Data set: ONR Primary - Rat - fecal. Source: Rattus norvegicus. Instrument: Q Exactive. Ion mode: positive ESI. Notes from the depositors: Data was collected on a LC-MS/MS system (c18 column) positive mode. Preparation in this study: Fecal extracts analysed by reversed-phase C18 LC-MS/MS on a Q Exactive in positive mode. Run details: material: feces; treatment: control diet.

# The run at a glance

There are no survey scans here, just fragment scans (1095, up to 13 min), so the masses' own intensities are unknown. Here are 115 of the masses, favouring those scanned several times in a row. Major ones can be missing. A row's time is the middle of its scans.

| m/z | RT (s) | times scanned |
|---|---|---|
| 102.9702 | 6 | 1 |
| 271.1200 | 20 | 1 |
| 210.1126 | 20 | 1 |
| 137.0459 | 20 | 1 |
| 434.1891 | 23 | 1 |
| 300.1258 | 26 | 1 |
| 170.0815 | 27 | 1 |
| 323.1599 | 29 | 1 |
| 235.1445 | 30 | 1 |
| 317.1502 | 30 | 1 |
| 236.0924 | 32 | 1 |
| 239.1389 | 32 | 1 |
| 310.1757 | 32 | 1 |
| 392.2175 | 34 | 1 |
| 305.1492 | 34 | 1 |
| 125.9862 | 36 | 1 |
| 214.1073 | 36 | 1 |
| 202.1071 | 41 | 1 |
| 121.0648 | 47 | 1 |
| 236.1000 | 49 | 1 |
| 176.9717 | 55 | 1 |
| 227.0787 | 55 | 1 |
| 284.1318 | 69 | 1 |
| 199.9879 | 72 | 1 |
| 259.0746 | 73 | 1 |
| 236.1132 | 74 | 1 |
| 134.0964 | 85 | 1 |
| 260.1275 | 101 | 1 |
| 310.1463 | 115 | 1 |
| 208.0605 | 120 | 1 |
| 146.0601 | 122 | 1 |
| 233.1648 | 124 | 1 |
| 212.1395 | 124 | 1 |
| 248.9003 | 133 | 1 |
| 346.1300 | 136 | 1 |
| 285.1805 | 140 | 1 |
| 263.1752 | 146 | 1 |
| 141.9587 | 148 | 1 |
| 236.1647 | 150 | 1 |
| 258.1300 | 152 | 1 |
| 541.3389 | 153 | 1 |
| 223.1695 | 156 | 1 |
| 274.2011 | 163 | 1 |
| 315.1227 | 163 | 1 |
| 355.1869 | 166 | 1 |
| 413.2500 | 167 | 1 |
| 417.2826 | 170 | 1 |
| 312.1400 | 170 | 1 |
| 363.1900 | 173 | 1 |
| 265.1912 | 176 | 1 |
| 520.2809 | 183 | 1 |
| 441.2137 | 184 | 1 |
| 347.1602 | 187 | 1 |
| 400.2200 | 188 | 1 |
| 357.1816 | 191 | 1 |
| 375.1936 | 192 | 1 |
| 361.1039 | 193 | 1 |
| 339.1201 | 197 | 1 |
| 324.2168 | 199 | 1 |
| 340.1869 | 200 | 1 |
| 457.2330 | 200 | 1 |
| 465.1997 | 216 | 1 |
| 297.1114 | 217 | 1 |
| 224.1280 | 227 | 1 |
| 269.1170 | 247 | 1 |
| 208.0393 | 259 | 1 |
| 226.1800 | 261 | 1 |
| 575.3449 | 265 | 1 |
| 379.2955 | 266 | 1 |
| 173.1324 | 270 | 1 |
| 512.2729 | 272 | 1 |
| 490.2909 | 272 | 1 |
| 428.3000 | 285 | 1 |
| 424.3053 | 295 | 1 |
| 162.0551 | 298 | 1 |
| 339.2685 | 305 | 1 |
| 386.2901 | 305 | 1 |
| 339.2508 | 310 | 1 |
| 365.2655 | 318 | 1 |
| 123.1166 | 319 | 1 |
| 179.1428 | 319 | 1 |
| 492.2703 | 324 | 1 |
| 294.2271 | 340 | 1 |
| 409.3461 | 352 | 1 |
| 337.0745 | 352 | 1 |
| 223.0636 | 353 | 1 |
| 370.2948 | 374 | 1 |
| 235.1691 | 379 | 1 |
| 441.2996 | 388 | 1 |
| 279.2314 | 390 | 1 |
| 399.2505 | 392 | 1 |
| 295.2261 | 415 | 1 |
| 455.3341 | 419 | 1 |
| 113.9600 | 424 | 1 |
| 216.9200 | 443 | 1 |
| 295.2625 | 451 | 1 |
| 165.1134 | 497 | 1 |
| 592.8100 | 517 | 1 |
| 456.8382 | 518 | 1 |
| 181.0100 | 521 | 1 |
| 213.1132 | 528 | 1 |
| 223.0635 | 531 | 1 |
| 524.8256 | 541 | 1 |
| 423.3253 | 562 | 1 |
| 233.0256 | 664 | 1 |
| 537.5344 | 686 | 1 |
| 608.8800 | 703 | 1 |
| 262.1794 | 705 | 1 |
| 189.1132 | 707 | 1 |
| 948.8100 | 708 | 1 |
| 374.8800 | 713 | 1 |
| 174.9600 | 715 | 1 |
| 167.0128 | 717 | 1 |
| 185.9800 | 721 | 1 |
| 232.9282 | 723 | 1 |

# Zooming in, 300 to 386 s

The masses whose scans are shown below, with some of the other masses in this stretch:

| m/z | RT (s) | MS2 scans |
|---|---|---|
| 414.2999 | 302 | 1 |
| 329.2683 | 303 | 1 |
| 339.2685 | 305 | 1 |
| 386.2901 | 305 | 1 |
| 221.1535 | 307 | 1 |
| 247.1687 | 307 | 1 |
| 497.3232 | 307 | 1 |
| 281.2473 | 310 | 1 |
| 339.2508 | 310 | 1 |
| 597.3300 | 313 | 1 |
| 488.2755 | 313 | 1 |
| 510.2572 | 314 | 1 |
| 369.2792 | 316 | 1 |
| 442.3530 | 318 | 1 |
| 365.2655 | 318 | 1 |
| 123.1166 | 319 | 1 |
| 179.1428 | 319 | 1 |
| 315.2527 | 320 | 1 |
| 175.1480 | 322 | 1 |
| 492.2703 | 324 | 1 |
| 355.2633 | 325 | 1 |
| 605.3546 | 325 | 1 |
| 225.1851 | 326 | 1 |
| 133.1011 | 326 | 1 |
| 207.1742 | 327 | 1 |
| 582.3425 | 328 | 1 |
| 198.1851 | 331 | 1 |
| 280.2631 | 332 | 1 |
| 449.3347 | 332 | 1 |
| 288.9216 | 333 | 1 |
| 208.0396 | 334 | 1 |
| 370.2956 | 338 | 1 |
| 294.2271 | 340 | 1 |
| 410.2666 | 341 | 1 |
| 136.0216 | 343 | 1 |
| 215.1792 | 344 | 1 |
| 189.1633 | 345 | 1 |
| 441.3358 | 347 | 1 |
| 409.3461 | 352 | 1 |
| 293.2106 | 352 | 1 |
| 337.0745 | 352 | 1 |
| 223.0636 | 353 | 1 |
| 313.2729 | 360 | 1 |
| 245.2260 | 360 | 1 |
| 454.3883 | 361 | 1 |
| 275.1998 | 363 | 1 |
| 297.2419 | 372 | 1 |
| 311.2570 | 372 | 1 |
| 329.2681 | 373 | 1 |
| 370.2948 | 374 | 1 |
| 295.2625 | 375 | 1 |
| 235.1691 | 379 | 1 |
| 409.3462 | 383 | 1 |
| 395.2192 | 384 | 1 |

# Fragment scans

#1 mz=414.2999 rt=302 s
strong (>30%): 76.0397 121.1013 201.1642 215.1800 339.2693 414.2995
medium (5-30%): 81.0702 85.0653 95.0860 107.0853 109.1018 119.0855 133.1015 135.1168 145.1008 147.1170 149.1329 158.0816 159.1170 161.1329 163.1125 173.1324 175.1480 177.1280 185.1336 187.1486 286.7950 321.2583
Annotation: Putatively Glycoursodeoxycholic acid (C26H43NO5, [M+H-2H2O]+): CC(CCC(=O)NCC(=O)O)C1CCC2C3C(O)CC4CC(O)CCC4(C)C3CCC12C. Belongs to Lipids and lipid-like molecules / Steroids and steroid derivatives.
Peak formulas, by exact mass: 414.2995 = C26H40NO3+ (precursor); 339.2693 = C24H35O+ (C2H5NO2 lost); 321.2583 = C24H33+ (C2H7NO3 lost); 215.1800 = C16H23+; 201.1642 = C15H21+; 187.1486 = C14H19+; 185.1336 = C14H17+; 177.1280 = C12H17O+; 175.1480 = C13H19+; 173.1324 = C13H17+; 163.1125 = C11H15O+; 161.1329 = C12H17+; 159.1170 = C12H15+; 158.0816 = C7H12NO3+; 149.1329 = C11H17+; 147.1170 = C11H15+; 145.1008 = C11H13+; 135.1168 = C10H15+; 133.1015 = C10H13+; 121.1013 = C9H13+; 119.0855 = C9H11+; 109.1018 = C8H13+; 107.0853 = C8H11+; 95.0860 = C7H11+; 85.0653 = C5H9O+; 81.0702 = C6H9+; 76.0397 = C2H6NO2+

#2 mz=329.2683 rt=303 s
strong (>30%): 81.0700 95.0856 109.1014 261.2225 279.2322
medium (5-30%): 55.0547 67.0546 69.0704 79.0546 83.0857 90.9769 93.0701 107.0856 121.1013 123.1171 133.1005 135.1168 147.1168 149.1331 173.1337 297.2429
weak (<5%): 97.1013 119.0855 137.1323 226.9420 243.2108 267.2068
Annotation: C19H37O4+; most likely C19H36O4 as [M+H]+. No structure assigned. Confidence 0.85.
Peak formulas, by exact mass: 297.2429 = C18H33O3+ (CH4O lost); 279.2322 = C18H31O2+; 261.2225 = C18H29O+; 243.2108 = C18H27+; 149.1331 = C11H17+; 147.1168 = C11H15+; 137.1323 = C10H17+; 135.1168 = C10H15+; 133.1005 = C10H13+; 123.1171 = C9H15+; 121.1013 = C9H13+; 119.0855 = C9H11+; 109.1014 = C8H13+; 107.0856 = C8H11+; 97.1013 = C7H13+; 95.0856 = C7H11+; 93.0701 = C7H9+; 83.0857 = C6H11+; 81.0700 = C6H9+; 79.0546 = C6H7+; 69.0704 = C5H9+; 67.0546 = C5H7+; 55.0547 = C4H7+

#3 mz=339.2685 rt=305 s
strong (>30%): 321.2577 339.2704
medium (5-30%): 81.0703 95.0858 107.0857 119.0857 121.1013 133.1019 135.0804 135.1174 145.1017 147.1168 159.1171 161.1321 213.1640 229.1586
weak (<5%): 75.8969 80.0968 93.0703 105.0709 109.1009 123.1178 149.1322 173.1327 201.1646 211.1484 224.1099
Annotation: Ion formula probably C24H35O+. May be an in-source fragment. Confidence 0.66.
Peak formulas, by exact mass: 339.2704 = C24H35O+ (precursor); 321.2577 = C24H33+ (H2O lost); 229.1586 = C16H21O+; 213.1640 = C16H21+; 211.1484 = C16H19+; 201.1646 = C15H21+; 173.1327 = C13H17+; 161.1321 = C12H17+; 159.1171 = C12H15+; 149.1322 = C11H17+; 147.1168 = C11H15+; 145.1017 = C11H13+; 135.1174 = C10H15+; 135.0804 = C9H11O+; 133.1019 = C10H13+; 123.1178 = C9H15+; 121.1013 = C9H13+; 119.0857 = C9H11+; 109.1009 = C8H13+; 107.0857 = C8H11+; 105.0709 = C8H9+; 95.0858 = C7H11+; 93.0703 = C7H9+; 81.0703 = C6H9+

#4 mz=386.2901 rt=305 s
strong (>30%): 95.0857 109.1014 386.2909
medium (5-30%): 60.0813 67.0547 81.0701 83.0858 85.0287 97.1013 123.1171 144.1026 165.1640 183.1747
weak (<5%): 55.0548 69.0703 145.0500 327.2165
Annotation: C21H40NO5+; most likely C21H39NO5 as [M+H]+. No structure assigned. Confidence 0.83.
Peak formulas, by exact mass: 386.2909 = C21H40NO5+ (precursor); 327.2165 = C18H31O5+ (C3H9N lost); 183.1747 = C12H23O+; 165.1640 = C12H21+; 145.0500 = C6H9O4+; 144.1026 = C7H14NO2+; 123.1171 = C9H15+; 109.1014 = C8H13+; 97.1013 = C7H13+; 95.0857 = C7H11+; 85.0287 = C4H5O2+; 83.0858 = C6H11+; 81.0701 = C6H9+; 69.0703 = C5H9+; 67.0547 = C5H7+; 60.0813 = C3H10N+; 55.0548 = C4H7+

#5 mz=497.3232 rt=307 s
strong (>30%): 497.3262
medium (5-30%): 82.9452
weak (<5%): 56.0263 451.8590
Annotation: Ion formula probably C29H46NaO5+. This ion alone may not settle the call.

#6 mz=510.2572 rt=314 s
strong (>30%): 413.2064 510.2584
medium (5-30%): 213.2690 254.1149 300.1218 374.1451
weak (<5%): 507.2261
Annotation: C26H37N3NaO6+; most likely C26H37N3O6 as [M+Na]+. No structure assigned. Confidence 0.77. Likely class: Carboxylic acids and derivatives. A better scan would help confirm this.
Peak formulas, by exact mass: 510.2584 = C26H37N3NaO6+ (precursor); 374.1451 = C17H23N2NaO6+•

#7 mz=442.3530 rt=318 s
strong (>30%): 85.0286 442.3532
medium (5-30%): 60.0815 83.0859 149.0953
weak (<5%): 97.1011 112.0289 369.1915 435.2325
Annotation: [M+H]+ of CAR 18:1;O, C25H47NO5 (rule-based lipid annotation).
Peak formulas, by exact mass: 442.3532 = C25H48NO5+ (precursor); 149.0953 = C10H13O+; 97.1011 = C7H13+; 85.0286 = C4H5O2+; 83.0859 = C6H11+; 60.0815 = C3H10N+

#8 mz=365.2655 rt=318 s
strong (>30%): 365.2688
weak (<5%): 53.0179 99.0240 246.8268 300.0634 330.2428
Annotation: Ion formula probably C20H38NaO4+. This ion alone may not settle the call.

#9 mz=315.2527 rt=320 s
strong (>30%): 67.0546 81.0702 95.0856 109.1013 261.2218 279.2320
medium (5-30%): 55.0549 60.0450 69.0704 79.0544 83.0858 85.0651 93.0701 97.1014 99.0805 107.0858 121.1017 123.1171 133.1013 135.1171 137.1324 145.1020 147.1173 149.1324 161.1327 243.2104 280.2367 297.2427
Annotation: The ion is C18H35O4+. Confidence 1.00.
Peak formulas, by exact mass: 297.2427 = C18H33O3+ (H2O lost); 279.2320 = C18H31O2+ (2 H2O lost); 261.2218 = C18H29O+ (3 H2O lost); 243.2104 = C18H27+; 161.1327 = C12H17+; 149.1324 = C11H17+; 147.1173 = C11H15+; 145.1020 = C11H13+; 137.1324 = C10H17+; 135.1171 = C10H15+; 133.1013 = C10H13+; 123.1171 = C9H15+; 121.1017 = C9H13+; 109.1013 = C8H13+; 107.0858 = C8H11+; 99.0805 = C6H11O+; 97.1014 = C7H13+; 95.0856 = C7H11+; 93.0701 = C7H9+; 85.0651 = C5H9O+; 83.0858 = C6H11+; 81.0702 = C6H9+; 79.0544 = C6H7+; 69.0704 = C5H9+; 67.0546 = C5H7+; 55.0549 = C4H7+

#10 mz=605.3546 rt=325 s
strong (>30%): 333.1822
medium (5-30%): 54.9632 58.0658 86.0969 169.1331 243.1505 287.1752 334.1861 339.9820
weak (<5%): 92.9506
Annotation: Fragments with one fitting formula: 86.0969 C5H12N+, 58.0658 C3H8N+.

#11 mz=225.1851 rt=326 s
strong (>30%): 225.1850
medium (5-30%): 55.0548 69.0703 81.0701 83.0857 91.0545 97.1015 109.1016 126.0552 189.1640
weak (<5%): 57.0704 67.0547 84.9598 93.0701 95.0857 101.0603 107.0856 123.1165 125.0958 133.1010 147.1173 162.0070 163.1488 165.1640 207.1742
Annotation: The ion is C14H25O2+. Confidence 1.00.
Peak formulas, by exact mass: 225.1850 = C14H25O2+ (precursor); 207.1742 = C14H23O+ (H2O lost); 189.1640 = C14H21+ (2 H2O lost); 165.1640 = C12H21+ (C2H4O2 lost); 163.1488 = C12H19+ (C2H6O2 lost); 147.1173 = C11H15+; 125.0958 = C8H13O+; 123.1165 = C9H15+; 109.1016 = C8H13+; 107.0856 = C8H11+; 101.0603 = C5H9O2+; 97.1015 = C7H13+; 95.0857 = C7H11+; 93.0701 = C7H9+; 91.0545 = C7H7+; 83.0857 = C6H11+; 81.0701 = C6H9+; 69.0703 = C5H9+; 67.0547 = C5H7+; 57.0704 = C4H9+; 55.0548 = C4H7+

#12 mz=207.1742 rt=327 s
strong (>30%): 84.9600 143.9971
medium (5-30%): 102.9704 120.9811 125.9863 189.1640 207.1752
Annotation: Ion formula probably C14H23O+. This ion alone may not settle the call. Much of the strong signal is not assigned to this ion.

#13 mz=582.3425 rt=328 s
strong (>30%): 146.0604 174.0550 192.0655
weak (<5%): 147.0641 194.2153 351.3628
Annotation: C34H48NO7+; most likely C34H47NO7 as [M+H]+. No structure assigned. Confidence 0.94. Likely class: Steroids and steroid derivatives.
Possible structures for C34H47NO7 [M+H]+ (probability): CC(CCC(=O)O)C1CCC2C3C(O)CC4CC(OC(=O)CC5C(=O)Nc6ccccc65)CCC4(C)C3CC(O)C12C (in silico) 17%; something else 83%
Peak formulas, by exact mass: 192.0655 = C10H10NO3+; 174.0550 = C10H8NO2+; 146.0604 = C9H8NO+

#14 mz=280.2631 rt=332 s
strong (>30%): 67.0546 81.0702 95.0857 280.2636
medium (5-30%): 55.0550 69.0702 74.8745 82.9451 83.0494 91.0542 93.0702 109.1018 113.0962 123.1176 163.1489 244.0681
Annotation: The ion is C18H34NO+. Confidence 0.99. Likely class: Fatty Acyls.
Peak formulas, by exact mass: 280.2636 = C18H34NO+ (precursor); 163.1489 = C12H19+; 123.1176 = C9H15+; 113.0962 = C7H13O+; 109.1018 = C8H13+; 95.0857 = C7H11+; 93.0702 = C7H9+; 91.0542 = C7H7+; 83.0494 = C5H7O+; 81.0702 = C6H9+; 69.0702 = C5H9+; 67.0546 = C5H7+; 55.0550 = C4H7+

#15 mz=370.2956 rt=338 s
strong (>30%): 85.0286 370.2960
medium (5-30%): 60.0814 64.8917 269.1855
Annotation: The ion is C21H40NO4+. Confidence 0.96.
Peak formulas, by exact mass: 370.2960 = C21H40NO4+ (precursor); 85.0286 = C4H5O2+; 60.0814 = C3H10N+

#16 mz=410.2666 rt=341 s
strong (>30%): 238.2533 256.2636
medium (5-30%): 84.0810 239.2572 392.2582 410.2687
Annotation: [M+H]+ of LPE O-14:1, C19H40NO6P. Confidence 0.93.
Peak formulas, by exact mass: 410.2687 = C19H41NO6P+ (precursor); 392.2582 = C19H39NO5P+ (H2O lost); 256.2636 = C16H34NO+; 238.2533 = C16H32N+; 84.0810 = C5H10N+

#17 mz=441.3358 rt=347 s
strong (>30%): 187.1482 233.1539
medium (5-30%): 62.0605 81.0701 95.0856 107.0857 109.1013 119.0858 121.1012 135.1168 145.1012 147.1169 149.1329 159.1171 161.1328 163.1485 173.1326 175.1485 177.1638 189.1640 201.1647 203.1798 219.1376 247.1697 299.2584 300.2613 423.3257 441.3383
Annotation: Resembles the [M+H-2H2O]+ spectrum of Obeticholic acid (CCC1C(O)C2C3CCC(C(C)CCC(=O)O)C3(C)CCC2C2(C)CCC(O)CC12, m/z 385.3101); the precursor differs by +C3H4O. Ion formula C29H45O3+. The formula is firmer than the structure.
Peak formulas, by exact mass: 441.3383 = C29H45O3+ (precursor); 247.1697 = C16H23O2+; 233.1539 = C15H21O2+; 219.1376 = C14H19O2+; 203.1798 = C15H23+; 201.1647 = C15H21+; 189.1640 = C14H21+; 187.1482 = C14H19+; 177.1638 = C13H21+; 175.1485 = C13H19+; 173.1326 = C13H17+; 163.1485 = C12H19+; 161.1328 = C12H17+; 159.1171 = C12H15+; 149.1329 = C11H17+; 147.1169 = C11H15+; 145.1012 = C11H13+; 135.1168 = C10H15+; 121.1012 = C9H13+; 119.0858 = C9H11+; 109.1013 = C8H13+; 107.0857 = C8H11+; 95.0856 = C7H11+; 81.0701 = C6H9+

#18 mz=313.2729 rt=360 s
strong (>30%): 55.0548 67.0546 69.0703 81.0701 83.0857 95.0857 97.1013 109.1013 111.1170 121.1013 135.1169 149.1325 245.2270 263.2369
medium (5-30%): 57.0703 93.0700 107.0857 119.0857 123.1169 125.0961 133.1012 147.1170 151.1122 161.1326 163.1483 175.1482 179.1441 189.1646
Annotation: The ion is C19H37O3+. Confidence 1.00. Likely class: Fatty Acyls.
Peak formulas, by exact mass: 263.2369 = C18H31O+; 245.2270 = C18H29+; 163.1483 = C12H19+; 161.1326 = C12H17+; 151.1122 = C10H15O+; 149.1325 = C11H17+; 147.1170 = C11H15+; 135.1169 = C10H15+; 133.1012 = C10H13+; 125.0961 = C8H13O+; 123.1169 = C9H15+; 121.1013 = C9H13+; 119.0857 = C9H11+; 111.1170 = C8H15+; 109.1013 = C8H13+; 107.0857 = C8H11+; 97.1013 = C7H13+; 95.0857 = C7H11+; 93.0700 = C7H9+; 83.0857 = C6H11+; 81.0701 = C6H9+; 69.0703 = C5H9+; 67.0546 = C5H7+; 57.0703 = C4H9+; 55.0548 = C4H7+

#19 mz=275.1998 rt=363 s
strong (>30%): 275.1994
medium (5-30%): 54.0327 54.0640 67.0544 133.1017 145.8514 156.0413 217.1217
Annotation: Ion formula probably C18H27O2+.

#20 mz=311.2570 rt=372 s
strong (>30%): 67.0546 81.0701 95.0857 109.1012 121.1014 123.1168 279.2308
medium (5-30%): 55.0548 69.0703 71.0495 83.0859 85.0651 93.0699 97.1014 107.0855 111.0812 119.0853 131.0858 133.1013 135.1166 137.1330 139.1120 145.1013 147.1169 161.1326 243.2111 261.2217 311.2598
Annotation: The ion is C19H35O3+. Confidence 1.00.
Peak formulas, by exact mass: 311.2598 = C19H35O3+ (precursor); 279.2308 = C18H31O2+ (CH4O lost); 261.2217 = C18H29O+; 243.2111 = C18H27+; 161.1326 = C12H17+; 147.1169 = C11H15+; 145.1013 = C11H13+; 139.1120 = C9H15O+; 137.1330 = C10H17+; 135.1166 = C10H15+; 133.1013 = C10H13+; 131.0858 = C10H11+; 123.1168 = C9H15+; 121.1014 = C9H13+; 119.0853 = C9H11+; 111.0812 = C7H11O+; 109.1012 = C8H13+; 107.0855 = C8H11+; 97.1014 = C7H13+; 95.0857 = C7H11+; 93.0699 = C7H9+; 85.0651 = C5H9O+; 83.0859 = C6H11+; 81.0701 = C6H9+; 71.0495 = C4H7O+; 69.0703 = C5H9+; 67.0546 = C5H7+; 55.0548 = C4H7+

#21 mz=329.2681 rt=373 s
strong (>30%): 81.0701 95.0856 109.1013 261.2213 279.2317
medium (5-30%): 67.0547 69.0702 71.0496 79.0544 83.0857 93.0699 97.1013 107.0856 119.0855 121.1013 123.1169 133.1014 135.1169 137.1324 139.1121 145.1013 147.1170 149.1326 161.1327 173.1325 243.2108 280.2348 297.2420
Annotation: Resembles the [M+H-H2O]+ spectrum of FA 18:1;O methyl ester (m/z 295.2632); the precursor differs by +H2O2. That gives C19H37O4+. Likely change: two hydroxyls across a double bond. The link is tentative.
Peak formulas, by exact mass: 297.2420 = C18H33O3+ (CH4O lost); 279.2317 = C18H31O2+; 161.1327 = C12H17+; 149.1326 = C11H17+; 147.1170 = C11H15+; 139.1121 = C9H15O+; 137.1324 = C10H17+; 135.1169 = C10H15+; 133.1014 = C10H13+; 123.1169 = C9H15+; 121.1013 = C9H13+; 119.0855 = C9H11+; 109.1013 = C8H13+; 107.0856 = C8H11+; 97.1013 = C7H13+; 95.0856 = C7H11+; 93.0699 = C7H9+; 83.0857 = C6H11+; 81.0701 = C6H9+; 79.0544 = C6H7+; 69.0702 = C5H9+; 67.0547 = C5H7+

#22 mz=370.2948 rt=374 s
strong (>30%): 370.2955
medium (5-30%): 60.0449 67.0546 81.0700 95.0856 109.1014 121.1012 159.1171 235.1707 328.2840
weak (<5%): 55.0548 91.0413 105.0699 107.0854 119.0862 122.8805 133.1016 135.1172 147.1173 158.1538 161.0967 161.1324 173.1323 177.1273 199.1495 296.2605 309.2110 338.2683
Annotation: Ion formula probably C21H40NO4+. Confidence 0.57.
Peak formulas, by exact mass: 370.2955 = C21H40NO4+ (precursor); 338.2683 = C20H36NO3+ (CH4O lost); 328.2840 = C19H38NO3+ (C2H2O lost); 177.1273 = C12H17O+; 173.1323 = C13H17+; 161.1324 = C12H17+; 161.0967 = C11H13O+; 159.1171 = C12H15+; 158.1538 = C9H20NO+; 147.1173 = C11H15+; 135.1172 = C10H15+; 133.1016 = C10H13+; 121.1012 = C9H13+; 119.0862 = C9H11+; 109.1014 = C8H13+; 107.0854 = C8H11+; 105.0699 = C8H9+; 95.0856 = C7H11+; 91.0413 = C6H5N+•; 81.0700 = C6H9+; 67.0546 = C5H7+; 60.0449 = C2H6NO+; 55.0548 = C4H7+

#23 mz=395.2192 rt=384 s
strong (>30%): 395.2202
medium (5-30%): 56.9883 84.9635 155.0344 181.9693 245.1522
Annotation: Ion formula probably C23H32NaO4+.

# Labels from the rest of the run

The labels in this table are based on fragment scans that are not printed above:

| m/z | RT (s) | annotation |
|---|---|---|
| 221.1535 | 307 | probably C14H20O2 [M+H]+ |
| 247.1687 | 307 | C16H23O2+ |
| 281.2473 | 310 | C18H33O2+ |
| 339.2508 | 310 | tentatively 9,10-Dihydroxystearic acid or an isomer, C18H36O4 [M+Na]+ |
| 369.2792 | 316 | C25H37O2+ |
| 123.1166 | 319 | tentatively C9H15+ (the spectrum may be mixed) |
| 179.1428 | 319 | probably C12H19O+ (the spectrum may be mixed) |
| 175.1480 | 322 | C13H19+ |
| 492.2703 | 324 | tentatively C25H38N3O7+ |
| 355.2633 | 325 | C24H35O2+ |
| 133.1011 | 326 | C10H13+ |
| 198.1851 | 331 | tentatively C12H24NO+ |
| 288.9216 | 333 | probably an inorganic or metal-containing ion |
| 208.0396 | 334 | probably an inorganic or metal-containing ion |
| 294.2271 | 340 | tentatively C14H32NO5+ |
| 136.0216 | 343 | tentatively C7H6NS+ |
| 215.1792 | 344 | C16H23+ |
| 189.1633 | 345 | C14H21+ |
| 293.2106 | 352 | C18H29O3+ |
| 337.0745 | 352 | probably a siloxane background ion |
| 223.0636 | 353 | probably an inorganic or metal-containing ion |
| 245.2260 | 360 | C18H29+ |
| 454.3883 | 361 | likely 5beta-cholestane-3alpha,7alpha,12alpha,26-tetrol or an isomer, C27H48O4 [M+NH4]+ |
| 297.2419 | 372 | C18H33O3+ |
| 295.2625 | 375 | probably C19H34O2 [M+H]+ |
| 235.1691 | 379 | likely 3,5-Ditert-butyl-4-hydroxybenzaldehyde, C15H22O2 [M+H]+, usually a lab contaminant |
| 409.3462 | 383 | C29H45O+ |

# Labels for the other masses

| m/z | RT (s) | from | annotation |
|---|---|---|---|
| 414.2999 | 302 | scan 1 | putatively Glycoursodeoxycholic acid, C26H43NO5 [M+H-2H2O]+ |
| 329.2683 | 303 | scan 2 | probably C19H36O4 [M+H]+ |
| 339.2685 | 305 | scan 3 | tentatively C24H35O+ |
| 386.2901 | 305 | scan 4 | probably C21H39NO5 [M+H]+ |
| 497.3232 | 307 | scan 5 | tentatively C29H46NaO5+ |
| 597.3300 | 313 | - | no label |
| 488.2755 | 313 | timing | probably [M+H]+ of the molecule that gives 510.2572 (C26H37N3O6) |
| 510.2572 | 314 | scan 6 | probably C26H37N3O6 [M+Na]+ |
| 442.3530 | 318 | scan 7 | CAR 18:1;O, C25H47NO5 [M+H]+ |
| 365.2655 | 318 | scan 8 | tentatively C20H38NaO4+ |
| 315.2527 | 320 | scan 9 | C18H35O4+ |
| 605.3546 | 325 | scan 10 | no label |
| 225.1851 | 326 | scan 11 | C14H25O2+ |
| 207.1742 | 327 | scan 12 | tentatively C14H23O+ (the spectrum may be mixed) |
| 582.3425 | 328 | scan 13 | probably C34H47NO7 [M+H]+ |
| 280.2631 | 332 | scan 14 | C18H34NO+ |
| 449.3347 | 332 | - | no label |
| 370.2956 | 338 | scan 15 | C21H40NO4+ |
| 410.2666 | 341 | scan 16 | LPE O-14:1, C19H40NO6P [M+H]+ |
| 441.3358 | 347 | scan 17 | C29H45O3+ |
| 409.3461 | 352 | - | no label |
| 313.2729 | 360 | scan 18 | C19H37O3+ |
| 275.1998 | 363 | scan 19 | tentatively C18H27O2+ |
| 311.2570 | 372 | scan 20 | C19H35O3+ |
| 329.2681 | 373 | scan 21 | C19H37O4+ |
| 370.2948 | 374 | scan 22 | tentatively C21H40NO4+ |
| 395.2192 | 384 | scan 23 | tentatively C23H32NaO4+ |

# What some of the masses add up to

- At 314 s, 2 masses probably come from one molecule, C26H37N3O6: 510.2572 [M+Na]+ and 488.2755 [M+H]+.